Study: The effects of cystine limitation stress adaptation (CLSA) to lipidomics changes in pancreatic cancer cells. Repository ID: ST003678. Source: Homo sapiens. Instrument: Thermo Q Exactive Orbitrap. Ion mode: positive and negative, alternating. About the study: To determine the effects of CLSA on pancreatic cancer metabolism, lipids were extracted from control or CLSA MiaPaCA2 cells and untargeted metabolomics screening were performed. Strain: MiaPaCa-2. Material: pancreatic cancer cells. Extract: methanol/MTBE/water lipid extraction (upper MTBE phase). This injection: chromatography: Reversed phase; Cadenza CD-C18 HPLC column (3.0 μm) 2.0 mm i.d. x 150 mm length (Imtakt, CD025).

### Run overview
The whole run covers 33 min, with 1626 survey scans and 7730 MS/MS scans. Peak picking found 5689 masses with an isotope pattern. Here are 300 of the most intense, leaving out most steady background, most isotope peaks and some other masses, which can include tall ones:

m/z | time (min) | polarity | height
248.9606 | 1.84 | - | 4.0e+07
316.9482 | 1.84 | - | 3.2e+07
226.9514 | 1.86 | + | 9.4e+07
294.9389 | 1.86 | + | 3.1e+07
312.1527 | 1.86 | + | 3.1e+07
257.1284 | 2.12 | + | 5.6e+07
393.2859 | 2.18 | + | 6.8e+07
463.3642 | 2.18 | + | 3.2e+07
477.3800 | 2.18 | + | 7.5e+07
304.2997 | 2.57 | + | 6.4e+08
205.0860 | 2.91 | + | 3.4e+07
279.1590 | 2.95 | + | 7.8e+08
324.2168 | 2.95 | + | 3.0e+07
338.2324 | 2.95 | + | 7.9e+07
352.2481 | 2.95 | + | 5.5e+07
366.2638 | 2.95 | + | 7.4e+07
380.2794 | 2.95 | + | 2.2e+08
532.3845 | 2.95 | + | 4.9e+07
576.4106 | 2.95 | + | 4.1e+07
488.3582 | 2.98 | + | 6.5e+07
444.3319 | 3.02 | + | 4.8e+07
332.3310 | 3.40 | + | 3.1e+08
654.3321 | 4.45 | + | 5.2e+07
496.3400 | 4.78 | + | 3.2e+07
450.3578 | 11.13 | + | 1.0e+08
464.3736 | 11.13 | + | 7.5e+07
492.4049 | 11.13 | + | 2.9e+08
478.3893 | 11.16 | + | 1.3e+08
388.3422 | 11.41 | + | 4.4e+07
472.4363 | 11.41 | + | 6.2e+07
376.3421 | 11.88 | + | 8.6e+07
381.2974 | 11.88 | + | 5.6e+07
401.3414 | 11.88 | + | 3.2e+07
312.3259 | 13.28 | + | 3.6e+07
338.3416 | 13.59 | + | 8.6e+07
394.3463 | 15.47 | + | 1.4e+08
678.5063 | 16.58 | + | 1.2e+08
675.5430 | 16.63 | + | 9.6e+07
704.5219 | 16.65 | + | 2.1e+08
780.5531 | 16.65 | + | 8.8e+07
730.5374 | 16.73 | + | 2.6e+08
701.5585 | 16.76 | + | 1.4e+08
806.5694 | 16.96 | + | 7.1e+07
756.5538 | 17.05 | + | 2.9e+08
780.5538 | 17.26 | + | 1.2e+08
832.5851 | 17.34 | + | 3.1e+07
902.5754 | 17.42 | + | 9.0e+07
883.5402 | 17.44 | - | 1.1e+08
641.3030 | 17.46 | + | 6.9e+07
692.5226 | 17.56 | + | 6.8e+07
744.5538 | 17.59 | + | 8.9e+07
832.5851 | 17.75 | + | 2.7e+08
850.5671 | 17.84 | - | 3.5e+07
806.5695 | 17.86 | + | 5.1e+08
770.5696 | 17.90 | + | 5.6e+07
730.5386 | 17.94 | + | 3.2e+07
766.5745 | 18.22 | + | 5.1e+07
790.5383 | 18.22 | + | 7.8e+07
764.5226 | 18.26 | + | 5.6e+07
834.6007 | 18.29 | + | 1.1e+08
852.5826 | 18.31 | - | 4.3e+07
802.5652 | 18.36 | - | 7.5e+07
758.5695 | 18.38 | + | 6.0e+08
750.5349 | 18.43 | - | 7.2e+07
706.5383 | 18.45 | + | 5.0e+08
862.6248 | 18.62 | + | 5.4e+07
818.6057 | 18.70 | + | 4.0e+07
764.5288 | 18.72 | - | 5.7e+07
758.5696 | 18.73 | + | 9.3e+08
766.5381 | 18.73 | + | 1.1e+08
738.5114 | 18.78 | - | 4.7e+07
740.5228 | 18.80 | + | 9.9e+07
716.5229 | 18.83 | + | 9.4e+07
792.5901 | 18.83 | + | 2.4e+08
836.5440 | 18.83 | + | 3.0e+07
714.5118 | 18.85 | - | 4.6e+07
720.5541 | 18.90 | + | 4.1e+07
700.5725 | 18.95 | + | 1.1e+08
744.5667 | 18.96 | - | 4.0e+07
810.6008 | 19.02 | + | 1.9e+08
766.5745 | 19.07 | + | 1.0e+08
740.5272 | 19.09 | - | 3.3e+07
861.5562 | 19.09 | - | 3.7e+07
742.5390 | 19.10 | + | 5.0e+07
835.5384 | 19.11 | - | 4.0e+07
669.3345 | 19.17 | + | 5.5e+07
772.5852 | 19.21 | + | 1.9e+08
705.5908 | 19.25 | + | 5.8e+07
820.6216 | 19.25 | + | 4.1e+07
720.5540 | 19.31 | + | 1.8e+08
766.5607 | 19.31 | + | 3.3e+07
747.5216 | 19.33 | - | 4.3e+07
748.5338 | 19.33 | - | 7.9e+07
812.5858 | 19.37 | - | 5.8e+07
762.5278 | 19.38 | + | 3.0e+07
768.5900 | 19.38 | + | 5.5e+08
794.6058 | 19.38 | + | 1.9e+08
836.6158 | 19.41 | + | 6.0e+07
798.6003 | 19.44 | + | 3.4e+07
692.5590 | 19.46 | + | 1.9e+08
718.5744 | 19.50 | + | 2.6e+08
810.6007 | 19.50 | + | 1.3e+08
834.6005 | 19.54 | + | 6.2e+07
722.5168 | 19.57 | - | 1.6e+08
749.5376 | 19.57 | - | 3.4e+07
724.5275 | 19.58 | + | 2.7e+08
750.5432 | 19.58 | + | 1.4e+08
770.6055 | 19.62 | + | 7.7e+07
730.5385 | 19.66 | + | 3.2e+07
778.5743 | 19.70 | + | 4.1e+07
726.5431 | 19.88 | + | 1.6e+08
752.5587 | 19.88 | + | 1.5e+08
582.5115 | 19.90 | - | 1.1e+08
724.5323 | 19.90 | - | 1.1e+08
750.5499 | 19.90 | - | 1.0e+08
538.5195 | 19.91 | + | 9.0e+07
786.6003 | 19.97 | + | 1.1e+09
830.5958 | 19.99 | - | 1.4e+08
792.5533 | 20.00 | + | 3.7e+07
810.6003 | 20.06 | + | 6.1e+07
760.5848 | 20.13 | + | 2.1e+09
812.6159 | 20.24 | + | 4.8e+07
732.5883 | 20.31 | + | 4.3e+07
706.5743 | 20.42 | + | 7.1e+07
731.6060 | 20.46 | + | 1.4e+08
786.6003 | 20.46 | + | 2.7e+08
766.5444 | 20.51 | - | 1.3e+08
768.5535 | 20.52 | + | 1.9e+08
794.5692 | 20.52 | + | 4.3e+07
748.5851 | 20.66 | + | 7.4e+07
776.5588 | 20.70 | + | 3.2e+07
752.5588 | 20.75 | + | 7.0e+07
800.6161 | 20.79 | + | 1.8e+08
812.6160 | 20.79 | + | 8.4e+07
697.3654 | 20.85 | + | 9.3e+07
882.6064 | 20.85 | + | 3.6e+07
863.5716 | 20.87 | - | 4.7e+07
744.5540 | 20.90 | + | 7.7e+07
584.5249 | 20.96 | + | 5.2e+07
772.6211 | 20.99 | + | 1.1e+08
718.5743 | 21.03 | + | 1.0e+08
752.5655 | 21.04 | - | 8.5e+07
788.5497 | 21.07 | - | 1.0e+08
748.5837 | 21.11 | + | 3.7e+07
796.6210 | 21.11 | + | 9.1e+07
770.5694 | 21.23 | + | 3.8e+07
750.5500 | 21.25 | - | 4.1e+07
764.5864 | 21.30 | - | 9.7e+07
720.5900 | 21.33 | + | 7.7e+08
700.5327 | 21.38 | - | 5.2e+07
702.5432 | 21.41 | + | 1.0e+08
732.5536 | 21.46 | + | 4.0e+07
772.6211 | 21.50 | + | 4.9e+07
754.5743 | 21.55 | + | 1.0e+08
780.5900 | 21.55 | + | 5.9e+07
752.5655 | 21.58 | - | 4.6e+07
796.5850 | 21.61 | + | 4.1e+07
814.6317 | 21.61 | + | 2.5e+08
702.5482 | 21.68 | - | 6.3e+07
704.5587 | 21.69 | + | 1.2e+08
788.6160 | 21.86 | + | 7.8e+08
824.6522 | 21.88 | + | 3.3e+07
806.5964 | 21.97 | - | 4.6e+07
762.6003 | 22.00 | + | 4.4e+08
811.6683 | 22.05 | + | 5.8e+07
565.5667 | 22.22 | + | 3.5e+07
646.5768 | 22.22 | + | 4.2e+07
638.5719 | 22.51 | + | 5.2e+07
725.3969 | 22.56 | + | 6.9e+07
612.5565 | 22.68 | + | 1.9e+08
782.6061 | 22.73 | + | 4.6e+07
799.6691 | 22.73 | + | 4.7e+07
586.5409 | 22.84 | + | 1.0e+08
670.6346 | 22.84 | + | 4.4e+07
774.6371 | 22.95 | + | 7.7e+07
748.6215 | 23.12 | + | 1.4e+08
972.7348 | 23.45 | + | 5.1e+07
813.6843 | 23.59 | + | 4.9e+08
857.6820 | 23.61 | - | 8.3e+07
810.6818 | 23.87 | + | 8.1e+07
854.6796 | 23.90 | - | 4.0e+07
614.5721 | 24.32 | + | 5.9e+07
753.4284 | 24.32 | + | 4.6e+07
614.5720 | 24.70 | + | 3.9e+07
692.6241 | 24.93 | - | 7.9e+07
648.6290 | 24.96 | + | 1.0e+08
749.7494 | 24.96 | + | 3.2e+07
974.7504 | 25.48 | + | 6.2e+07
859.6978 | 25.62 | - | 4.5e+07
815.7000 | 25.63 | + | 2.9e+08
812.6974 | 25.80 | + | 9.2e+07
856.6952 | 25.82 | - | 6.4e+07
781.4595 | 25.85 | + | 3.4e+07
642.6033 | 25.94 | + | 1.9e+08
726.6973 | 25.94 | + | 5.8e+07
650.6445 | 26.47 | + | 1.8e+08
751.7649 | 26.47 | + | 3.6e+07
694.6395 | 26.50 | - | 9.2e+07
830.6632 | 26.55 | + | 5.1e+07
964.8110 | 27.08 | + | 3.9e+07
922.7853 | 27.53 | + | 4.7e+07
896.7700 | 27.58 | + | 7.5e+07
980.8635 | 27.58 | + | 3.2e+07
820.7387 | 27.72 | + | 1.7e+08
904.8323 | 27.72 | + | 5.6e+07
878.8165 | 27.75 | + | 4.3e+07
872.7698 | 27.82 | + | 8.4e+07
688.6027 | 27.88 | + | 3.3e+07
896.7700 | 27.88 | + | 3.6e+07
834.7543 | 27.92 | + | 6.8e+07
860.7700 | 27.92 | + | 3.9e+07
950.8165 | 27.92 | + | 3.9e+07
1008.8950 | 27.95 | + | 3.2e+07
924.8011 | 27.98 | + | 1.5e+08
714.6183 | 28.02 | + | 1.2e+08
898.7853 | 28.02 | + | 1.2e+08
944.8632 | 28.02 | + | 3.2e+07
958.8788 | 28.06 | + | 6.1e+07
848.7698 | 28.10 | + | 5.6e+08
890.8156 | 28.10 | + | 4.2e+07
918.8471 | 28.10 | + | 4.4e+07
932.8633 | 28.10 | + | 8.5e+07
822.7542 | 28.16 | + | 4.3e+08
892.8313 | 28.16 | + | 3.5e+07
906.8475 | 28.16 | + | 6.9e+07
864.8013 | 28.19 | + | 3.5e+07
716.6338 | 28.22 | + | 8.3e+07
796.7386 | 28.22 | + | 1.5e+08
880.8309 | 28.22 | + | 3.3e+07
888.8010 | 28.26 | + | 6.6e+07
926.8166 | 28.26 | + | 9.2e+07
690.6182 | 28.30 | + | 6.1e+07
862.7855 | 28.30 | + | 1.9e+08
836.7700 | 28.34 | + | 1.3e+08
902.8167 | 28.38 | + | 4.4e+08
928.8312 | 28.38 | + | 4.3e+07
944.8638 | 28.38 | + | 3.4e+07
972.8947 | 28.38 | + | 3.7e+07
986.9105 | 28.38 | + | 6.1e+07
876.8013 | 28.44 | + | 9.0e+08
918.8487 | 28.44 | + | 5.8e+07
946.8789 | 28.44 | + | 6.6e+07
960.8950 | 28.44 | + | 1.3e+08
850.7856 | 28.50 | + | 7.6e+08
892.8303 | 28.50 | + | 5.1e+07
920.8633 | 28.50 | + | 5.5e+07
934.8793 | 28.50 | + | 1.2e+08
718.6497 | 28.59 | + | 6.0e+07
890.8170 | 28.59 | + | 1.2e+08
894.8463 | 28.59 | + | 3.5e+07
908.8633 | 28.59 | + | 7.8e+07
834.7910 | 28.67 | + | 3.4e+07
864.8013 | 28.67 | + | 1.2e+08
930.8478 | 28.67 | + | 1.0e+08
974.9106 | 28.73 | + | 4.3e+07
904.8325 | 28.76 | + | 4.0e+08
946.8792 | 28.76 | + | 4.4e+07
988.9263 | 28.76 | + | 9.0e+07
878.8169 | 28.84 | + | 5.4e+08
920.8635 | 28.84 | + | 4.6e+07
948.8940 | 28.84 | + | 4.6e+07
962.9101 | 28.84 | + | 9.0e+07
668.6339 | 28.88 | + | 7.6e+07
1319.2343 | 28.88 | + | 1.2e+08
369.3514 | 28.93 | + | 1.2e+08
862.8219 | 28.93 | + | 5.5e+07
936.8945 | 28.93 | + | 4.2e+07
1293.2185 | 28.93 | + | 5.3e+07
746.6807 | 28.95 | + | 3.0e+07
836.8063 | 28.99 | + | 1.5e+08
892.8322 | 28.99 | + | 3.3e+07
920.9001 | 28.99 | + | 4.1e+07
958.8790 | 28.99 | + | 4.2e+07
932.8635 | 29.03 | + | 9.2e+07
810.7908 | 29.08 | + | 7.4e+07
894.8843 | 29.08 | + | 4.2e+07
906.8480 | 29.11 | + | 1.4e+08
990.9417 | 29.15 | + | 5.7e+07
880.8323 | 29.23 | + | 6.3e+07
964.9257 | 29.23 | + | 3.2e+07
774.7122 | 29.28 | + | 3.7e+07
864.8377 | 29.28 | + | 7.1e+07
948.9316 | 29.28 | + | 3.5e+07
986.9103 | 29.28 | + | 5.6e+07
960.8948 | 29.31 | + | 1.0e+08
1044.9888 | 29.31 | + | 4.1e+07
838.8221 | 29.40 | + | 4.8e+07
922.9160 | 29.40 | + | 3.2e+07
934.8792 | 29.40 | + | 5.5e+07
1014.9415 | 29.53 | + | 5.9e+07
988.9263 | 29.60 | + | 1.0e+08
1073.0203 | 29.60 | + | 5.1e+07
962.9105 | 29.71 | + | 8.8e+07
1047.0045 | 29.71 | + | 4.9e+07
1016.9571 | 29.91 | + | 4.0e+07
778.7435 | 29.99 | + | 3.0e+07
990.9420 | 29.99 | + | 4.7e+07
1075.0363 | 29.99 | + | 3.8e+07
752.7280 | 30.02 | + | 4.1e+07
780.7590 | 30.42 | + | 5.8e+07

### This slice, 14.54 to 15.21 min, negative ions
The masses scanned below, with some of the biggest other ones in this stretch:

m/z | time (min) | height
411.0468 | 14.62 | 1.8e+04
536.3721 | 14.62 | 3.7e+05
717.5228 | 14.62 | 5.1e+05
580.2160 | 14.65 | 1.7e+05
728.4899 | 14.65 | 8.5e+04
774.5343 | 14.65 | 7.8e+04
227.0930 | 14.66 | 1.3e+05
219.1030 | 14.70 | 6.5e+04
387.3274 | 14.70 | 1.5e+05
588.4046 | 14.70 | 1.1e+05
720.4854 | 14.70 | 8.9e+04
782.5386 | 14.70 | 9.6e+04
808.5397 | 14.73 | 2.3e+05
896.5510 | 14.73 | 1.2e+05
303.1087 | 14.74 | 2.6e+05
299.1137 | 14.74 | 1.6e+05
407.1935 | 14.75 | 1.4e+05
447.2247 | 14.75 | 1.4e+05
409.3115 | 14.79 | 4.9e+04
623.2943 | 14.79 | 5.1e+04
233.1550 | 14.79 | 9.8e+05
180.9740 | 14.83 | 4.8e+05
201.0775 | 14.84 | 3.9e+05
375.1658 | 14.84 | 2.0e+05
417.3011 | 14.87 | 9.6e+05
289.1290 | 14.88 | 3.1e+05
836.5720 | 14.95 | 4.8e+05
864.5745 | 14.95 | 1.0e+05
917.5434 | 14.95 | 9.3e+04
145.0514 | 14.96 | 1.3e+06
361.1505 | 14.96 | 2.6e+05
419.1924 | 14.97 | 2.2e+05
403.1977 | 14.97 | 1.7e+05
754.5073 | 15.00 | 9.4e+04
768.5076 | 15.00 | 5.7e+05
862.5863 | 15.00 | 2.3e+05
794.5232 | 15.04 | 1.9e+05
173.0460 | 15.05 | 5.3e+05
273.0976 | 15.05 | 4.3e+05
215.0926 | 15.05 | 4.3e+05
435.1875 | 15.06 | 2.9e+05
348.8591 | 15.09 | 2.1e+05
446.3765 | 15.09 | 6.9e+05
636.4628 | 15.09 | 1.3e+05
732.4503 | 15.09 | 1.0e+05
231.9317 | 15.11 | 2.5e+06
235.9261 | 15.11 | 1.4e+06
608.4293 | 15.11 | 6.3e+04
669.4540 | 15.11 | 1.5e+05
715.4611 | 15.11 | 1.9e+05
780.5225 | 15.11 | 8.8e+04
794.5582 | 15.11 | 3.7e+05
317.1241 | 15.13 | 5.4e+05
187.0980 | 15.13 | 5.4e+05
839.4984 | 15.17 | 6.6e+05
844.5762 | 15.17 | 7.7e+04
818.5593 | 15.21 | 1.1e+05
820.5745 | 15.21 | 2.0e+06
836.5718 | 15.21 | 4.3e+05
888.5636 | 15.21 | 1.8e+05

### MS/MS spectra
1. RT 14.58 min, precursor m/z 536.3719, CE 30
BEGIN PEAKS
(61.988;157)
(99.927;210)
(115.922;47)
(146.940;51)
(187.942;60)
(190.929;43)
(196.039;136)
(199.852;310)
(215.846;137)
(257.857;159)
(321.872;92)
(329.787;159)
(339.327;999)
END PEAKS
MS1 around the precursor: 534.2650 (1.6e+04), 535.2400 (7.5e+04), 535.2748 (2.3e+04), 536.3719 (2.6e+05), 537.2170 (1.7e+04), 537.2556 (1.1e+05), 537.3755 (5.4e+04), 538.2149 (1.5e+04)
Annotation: Assigned product ions: 339.327 C22H43O2-, 196.039 C5H11NO5P-. Fragments are those of a lysophosphatidylethanolamine. Mass fits LPE 22:0, C27H56NO7P, as [M-H]-.

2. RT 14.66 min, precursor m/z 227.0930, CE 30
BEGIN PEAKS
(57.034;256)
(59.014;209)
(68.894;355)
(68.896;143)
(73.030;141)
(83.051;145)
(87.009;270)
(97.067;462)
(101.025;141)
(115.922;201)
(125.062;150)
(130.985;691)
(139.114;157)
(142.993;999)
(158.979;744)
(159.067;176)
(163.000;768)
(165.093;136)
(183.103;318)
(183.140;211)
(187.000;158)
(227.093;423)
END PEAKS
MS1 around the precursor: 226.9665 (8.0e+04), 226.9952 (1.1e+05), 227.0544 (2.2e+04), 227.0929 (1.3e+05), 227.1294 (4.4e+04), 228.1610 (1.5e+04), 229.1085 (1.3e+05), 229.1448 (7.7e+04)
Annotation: Best ion formula, uncertain: C11H15O5-. This ion alone may not settle the call. Some main peaks are unassigned, so the spectrum may be mixed. The spectrum may be mixed.

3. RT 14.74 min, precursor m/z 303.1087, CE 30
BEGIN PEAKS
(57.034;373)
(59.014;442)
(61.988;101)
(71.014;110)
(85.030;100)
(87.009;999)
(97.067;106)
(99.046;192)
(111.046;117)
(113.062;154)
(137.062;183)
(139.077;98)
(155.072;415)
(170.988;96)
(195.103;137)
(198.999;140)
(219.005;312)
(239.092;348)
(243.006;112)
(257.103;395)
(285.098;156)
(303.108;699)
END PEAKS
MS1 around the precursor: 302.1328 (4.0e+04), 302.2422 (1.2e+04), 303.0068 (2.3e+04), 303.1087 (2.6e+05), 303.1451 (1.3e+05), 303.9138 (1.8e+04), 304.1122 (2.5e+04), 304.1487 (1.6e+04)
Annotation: Ion formula C13H19O8-; adduct and structure open. Confidence 0.91.

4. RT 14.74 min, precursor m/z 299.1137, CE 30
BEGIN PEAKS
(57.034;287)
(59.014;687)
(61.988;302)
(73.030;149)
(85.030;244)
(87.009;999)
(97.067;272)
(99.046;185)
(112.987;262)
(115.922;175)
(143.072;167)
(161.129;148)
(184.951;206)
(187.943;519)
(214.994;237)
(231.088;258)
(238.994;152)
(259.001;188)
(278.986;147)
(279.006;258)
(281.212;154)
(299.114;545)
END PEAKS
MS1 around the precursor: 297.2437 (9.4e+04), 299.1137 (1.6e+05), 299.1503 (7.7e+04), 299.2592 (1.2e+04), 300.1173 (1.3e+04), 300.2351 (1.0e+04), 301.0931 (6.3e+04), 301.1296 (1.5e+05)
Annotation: Best ion formula, uncertain: C14H19O7-. This scan alone may not settle the call. Confidence 0.79.

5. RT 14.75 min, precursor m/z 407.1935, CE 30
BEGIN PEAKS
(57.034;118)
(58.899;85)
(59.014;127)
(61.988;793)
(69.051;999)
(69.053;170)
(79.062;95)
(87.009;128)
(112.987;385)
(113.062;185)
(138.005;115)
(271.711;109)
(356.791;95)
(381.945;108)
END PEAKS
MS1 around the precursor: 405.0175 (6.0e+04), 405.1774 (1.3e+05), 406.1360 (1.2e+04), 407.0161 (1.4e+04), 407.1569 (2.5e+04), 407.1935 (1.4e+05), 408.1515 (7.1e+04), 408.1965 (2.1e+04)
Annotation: Small ions: 87.009 C3H3O3-, 59.014 C2H3O2-, 57.034 C3H5O-.

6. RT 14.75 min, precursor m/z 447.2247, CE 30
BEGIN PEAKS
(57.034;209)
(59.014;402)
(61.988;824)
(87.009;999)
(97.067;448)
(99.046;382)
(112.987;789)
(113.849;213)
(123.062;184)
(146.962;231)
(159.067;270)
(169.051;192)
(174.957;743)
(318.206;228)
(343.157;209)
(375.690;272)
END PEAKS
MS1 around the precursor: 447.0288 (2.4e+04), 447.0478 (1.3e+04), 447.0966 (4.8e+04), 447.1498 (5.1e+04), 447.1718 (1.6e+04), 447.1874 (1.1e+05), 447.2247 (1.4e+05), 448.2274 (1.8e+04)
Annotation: Small ions: 87.009 C3H3O3-, 59.014 C2H3O2-, 57.034 C3H5O-. The spectrum may be mixed.

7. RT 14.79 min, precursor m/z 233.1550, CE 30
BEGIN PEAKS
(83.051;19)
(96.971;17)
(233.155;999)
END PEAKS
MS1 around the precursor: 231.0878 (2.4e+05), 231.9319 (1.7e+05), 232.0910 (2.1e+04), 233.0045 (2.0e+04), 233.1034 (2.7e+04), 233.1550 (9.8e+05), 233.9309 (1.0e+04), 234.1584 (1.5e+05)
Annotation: Best ion formula, uncertain: C15H21O2-. Confidence 0.64.

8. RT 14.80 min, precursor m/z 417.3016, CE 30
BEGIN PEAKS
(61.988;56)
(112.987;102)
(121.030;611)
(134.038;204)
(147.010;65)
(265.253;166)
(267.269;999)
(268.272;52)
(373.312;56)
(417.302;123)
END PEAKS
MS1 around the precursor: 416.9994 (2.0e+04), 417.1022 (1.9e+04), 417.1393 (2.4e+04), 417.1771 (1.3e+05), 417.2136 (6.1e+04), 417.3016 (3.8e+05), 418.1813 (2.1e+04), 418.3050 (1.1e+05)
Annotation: Tentatively 2-octadecoxycarbonylbenzoic acid, CCCCCCCCCCCCCCCCCCOC(=O)c1ccccc1C(=O)O or a related isomer (C26H42O4, [M-H]-). Confidence 0.52.
Structure candidates for C26H42O4 [M-H]-, most likely first: 2-octadecoxycarbonylbenzoic acid, CCCCCCCCCCCCCCCCCCOC(=O)c1ccccc1C(=O)O, p=0.32; 2-(16-methylheptadecoxycarbonyl)benzoic acid, CC(C)CCCCCCCCCCCCCCCOC(=O)c1ccccc1C(=O)O, p=0.16; something else, p=0.52

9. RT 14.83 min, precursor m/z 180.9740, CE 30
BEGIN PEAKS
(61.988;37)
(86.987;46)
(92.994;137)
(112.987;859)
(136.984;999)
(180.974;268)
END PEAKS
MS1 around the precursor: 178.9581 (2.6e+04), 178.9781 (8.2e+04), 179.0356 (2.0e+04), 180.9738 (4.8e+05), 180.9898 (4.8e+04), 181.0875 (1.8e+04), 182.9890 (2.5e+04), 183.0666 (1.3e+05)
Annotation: Reads as inorganic or metal-containing ion. Confidence 0.80.

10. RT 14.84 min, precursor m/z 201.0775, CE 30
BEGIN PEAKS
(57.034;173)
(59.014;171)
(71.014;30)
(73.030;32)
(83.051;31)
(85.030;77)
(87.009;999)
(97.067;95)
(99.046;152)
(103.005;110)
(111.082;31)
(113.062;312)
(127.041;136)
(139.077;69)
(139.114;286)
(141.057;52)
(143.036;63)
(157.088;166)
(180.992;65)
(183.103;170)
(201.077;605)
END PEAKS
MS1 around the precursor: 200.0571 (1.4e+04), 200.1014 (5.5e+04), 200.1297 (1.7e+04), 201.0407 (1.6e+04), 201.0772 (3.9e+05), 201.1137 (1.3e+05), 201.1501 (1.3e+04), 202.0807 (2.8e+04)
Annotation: Peaks explained: 113.062 C6H9O2-, 87.009 C3H3O3-. Best ion formula, uncertain: C9H13O5-. Confidence 0.85.

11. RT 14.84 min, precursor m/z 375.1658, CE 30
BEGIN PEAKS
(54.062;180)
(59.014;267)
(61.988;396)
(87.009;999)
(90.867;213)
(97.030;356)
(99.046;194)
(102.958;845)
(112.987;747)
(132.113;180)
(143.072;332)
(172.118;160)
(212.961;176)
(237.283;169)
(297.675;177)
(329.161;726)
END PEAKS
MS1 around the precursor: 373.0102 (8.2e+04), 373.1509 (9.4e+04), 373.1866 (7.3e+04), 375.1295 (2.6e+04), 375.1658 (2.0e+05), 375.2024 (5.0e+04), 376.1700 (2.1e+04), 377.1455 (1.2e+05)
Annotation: Best ion formula, uncertain: C17H27O9-. This scan alone may not settle the call. Some main peaks are unassigned, so the spectrum may be mixed.

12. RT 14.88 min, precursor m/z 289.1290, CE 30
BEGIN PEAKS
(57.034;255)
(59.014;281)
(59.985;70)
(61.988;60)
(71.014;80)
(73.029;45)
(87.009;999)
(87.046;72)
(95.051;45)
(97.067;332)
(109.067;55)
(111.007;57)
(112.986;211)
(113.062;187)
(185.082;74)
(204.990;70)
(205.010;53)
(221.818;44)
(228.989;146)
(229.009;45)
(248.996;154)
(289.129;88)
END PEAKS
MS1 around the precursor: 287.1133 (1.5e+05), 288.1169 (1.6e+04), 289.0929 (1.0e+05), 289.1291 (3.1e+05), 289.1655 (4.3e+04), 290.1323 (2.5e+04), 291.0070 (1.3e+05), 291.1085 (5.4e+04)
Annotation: Best ion formula, uncertain: C13H21O7-. Confidence 0.72.

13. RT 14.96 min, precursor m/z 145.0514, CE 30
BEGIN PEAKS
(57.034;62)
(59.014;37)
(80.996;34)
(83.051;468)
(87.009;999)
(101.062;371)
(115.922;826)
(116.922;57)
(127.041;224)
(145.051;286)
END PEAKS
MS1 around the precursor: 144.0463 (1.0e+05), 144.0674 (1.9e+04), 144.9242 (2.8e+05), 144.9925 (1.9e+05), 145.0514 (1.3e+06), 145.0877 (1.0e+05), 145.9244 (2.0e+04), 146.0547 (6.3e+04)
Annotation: Best ion formula, uncertain: C6H9O4-. Confidence 0.90.

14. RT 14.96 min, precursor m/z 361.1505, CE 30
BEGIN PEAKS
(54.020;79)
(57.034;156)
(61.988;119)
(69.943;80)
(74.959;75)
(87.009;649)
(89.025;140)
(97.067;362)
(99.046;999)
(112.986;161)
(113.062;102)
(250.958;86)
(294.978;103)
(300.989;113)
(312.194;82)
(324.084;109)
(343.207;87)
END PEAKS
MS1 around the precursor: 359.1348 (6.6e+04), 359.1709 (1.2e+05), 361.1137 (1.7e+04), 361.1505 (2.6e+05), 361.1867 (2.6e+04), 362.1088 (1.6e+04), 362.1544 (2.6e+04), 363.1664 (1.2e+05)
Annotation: Small ions: 97.067 C6H9O-, 89.025 C3H5O3-, 87.009 C3H3O3-, 57.034 C3H5O-.

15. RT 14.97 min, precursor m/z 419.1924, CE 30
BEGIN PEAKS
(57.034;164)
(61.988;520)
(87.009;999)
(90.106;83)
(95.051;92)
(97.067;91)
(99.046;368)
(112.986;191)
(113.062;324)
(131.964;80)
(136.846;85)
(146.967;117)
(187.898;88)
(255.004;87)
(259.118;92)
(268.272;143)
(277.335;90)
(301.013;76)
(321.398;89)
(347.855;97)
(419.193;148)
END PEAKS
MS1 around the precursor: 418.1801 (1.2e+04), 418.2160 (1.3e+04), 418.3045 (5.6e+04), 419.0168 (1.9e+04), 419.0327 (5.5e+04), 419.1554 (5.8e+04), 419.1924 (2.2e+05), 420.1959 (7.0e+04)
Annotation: Reads as magnesium adduct ion (MgC18H34NO6Cl-). Confidence 0.55.

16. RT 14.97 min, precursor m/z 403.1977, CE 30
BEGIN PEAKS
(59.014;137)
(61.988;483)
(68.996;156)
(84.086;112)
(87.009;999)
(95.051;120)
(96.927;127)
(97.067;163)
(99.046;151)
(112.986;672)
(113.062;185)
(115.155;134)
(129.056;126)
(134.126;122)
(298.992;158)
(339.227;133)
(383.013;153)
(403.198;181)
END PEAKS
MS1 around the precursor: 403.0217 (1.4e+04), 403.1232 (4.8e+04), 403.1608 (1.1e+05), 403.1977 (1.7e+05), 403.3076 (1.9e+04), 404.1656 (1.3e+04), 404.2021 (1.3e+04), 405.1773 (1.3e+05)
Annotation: Best ion formula, uncertain: C19H31O9-. This spectrum alone may not be enough to confirm it. Some main peaks are unassigned, so the spectrum may be mixed. The spectrum may be mixed.

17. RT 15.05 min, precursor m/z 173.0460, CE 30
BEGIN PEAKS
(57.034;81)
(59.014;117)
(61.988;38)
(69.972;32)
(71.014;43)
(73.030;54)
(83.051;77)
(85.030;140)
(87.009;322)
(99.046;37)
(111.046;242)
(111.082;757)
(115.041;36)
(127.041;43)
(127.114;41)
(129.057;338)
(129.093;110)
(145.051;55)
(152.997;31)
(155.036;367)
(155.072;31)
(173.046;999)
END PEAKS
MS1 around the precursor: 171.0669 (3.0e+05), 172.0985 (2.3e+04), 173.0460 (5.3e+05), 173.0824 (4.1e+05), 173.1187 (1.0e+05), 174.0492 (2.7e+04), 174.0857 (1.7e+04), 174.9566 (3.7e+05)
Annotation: Peaks explained: 155.036 C7H7O4-, 129.057 C6H9O3-, 111.046 C6H7O2-, 87.009 C3H3O3-, 85.030 C4H5O2-, 59.014 C2H3O2-. Ion formula C7H9O5-; adduct and structure open. Confidence 0.91. The spectrum may be mixed.

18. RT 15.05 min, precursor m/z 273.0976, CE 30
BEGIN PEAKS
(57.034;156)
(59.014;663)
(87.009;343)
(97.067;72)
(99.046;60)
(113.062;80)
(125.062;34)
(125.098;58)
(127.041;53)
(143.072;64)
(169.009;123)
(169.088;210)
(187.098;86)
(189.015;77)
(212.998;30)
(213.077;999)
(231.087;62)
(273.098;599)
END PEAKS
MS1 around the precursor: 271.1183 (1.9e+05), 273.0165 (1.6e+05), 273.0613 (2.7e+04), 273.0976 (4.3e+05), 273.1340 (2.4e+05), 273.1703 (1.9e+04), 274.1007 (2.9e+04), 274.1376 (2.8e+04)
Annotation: Assigned ions: 213.077 C10H13O5-, 87.009 C3H3O3-, 59.014 C2H3O2-. Ion formula C12H17O7-; adduct and structure open. Confidence 0.99.

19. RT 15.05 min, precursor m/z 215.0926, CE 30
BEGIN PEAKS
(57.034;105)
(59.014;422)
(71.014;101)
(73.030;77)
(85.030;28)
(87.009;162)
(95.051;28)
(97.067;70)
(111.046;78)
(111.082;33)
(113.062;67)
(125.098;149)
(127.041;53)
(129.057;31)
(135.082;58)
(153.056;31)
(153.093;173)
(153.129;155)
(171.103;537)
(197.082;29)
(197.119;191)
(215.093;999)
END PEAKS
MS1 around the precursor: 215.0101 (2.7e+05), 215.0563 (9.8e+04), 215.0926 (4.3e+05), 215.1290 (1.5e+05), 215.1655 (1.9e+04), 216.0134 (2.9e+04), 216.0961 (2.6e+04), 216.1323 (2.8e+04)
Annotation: Best ion formula, uncertain: C10H15O5-. Confidence 0.84. The spectrum may be mixed.

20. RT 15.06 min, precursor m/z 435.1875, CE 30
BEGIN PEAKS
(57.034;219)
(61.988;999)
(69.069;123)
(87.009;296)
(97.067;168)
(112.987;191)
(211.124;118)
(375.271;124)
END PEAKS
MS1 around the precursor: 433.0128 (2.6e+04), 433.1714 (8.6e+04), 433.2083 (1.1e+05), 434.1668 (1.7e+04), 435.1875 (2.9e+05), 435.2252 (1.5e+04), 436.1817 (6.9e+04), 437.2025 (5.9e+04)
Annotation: Best ion formula, uncertain: C19H31O11-. This ion alone may not settle the call. Some main peaks are unassigned, so the spectrum may be mixed.

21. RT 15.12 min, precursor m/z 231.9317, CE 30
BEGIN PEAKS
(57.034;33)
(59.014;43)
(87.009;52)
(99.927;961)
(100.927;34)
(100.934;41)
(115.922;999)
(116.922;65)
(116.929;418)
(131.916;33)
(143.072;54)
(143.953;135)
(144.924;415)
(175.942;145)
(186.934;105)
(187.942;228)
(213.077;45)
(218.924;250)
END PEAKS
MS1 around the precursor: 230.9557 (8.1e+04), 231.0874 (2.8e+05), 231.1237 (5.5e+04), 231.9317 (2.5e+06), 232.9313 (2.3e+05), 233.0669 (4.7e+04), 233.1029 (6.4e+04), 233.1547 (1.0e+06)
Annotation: Reads as inorganic or metal-containing ion. Confidence 0.80.

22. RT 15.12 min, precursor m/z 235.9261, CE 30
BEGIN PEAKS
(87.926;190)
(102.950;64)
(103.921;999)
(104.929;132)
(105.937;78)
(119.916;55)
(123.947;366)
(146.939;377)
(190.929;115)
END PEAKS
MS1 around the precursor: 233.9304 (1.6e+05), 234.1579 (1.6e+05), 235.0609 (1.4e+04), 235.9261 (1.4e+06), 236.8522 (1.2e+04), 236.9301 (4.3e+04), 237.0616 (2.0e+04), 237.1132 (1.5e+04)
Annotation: Reads as inorganic or metal-containing ion. Confidence 0.80.

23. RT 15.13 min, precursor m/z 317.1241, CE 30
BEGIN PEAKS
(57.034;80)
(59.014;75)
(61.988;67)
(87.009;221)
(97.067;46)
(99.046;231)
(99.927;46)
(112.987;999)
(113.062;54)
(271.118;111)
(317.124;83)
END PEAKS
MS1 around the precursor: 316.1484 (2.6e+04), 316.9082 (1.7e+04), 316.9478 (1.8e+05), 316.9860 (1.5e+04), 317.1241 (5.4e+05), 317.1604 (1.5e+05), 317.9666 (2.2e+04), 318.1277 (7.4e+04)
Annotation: Best ion formula, uncertain: C14H21O8-. This spectrum alone may not be enough to confirm it.

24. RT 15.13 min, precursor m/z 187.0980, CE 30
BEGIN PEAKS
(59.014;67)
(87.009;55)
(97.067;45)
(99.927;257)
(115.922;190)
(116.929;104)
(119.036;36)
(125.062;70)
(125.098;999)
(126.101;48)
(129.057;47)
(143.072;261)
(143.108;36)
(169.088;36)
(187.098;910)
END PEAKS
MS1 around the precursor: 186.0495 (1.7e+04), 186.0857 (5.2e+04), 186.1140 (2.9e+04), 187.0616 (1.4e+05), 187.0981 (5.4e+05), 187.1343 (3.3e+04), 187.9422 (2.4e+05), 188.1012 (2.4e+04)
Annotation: C9H15O4-; most likely C9H16O4 as [M-H]-. No structure assigned. Confidence 0.88.
Structure candidates for C9H16O4 [M-H]-, most likely first: Azelaic acid, O=C(O)CCCCCCCC(=O)O, p=0.17; Aspinonene, CC(O)C=CC(O)(CO)C1OC1C, p=0.04; something else, p=0.79

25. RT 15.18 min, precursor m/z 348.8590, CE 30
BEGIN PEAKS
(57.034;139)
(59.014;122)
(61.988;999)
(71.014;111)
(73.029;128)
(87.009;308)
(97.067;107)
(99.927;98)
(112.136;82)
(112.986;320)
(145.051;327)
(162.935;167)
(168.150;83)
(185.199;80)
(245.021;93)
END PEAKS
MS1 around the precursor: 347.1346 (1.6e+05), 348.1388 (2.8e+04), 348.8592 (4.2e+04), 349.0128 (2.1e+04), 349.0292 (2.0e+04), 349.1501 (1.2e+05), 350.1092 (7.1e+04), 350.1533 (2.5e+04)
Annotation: Small ions: 87.009 C3H3O3-, 73.029 C3H5O2-, 71.014 C3H3O2-, 59.014 C2H3O2-, 57.034 C3H5O-. The spectrum may be mixed.

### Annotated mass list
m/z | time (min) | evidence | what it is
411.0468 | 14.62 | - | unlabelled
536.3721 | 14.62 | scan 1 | LPE 22:0, C27H56NO7P [M-H]-
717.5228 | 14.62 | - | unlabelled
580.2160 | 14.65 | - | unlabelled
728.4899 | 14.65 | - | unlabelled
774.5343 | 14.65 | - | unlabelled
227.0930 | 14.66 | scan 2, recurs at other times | tentatively C11H15O5- (the spectrum may be mixed) (perhaps background, or a peak's tail)
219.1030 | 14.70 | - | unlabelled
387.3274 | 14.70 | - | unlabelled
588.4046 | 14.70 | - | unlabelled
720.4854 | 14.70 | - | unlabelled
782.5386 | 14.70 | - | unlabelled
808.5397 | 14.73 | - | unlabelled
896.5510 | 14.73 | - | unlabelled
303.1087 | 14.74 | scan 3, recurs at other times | C13H19O8- (perhaps background, or a peak's tail)
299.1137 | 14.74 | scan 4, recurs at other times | tentatively C14H19O7- (perhaps background, or a peak's tail)
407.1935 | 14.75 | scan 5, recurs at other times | unlabelled (perhaps background, or a peak's tail)
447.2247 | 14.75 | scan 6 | unlabelled
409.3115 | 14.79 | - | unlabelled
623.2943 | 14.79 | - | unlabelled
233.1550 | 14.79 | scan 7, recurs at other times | tentatively C15H21O2- (perhaps background, or a peak's tail)
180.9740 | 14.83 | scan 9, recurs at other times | probably an inorganic or metal-containing ion (perhaps background, or a peak's tail)
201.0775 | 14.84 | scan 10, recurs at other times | tentatively C9H13O5- (perhaps background, or a peak's tail)
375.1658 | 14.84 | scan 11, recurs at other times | tentatively C17H27O9- (the spectrum may be mixed) (perhaps background, or a peak's tail)
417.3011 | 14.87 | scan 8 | tentatively 2-octadecoxycarbonylbenzoic acid or an isomer, C26H42O4 [M-H]-, usually a lab contaminant
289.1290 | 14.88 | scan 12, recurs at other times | tentatively C13H21O7- (perhaps background, or a peak's tail)
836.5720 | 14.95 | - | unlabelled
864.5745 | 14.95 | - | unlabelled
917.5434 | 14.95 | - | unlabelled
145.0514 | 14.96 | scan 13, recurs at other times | tentatively C6H9O4- (perhaps background, or a peak's tail)
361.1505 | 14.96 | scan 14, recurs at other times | unlabelled (perhaps background, or a peak's tail)
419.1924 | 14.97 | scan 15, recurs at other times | probably a magnesium adduct ion (perhaps background, or a peak's tail)
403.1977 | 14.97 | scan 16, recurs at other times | tentatively C19H31O9- (the spectrum may be mixed) (perhaps background, or a peak's tail)
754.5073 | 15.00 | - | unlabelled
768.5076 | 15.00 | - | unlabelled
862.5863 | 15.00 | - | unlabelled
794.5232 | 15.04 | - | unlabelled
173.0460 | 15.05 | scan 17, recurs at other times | C7H9O5- (the spectrum may be mixed) (perhaps background, or a peak's tail)
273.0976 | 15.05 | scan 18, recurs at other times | C12H17O7- (perhaps background, or a peak's tail)
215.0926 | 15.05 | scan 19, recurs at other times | tentatively C10H15O5- (the spectrum may be mixed) (perhaps background, or a peak's tail)
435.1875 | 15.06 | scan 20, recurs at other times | tentatively C19H31O11- (the spectrum may be mixed) (perhaps background, or a peak's tail)
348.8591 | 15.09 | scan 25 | unlabelled
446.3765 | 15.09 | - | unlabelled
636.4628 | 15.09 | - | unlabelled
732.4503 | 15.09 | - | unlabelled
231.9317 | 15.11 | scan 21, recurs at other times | probably an inorganic or metal-containing ion (perhaps background, or a peak's tail)
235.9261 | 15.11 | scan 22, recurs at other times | probably an inorganic or metal-containing ion (perhaps background, or a peak's tail)
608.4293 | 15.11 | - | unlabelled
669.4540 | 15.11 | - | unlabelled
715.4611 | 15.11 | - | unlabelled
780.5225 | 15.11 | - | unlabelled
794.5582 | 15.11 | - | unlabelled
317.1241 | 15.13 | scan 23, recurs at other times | tentatively C14H21O8- (perhaps background, or a peak's tail)
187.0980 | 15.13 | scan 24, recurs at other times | probably C9H16O4 [M-H]- (perhaps background, or a peak's tail)
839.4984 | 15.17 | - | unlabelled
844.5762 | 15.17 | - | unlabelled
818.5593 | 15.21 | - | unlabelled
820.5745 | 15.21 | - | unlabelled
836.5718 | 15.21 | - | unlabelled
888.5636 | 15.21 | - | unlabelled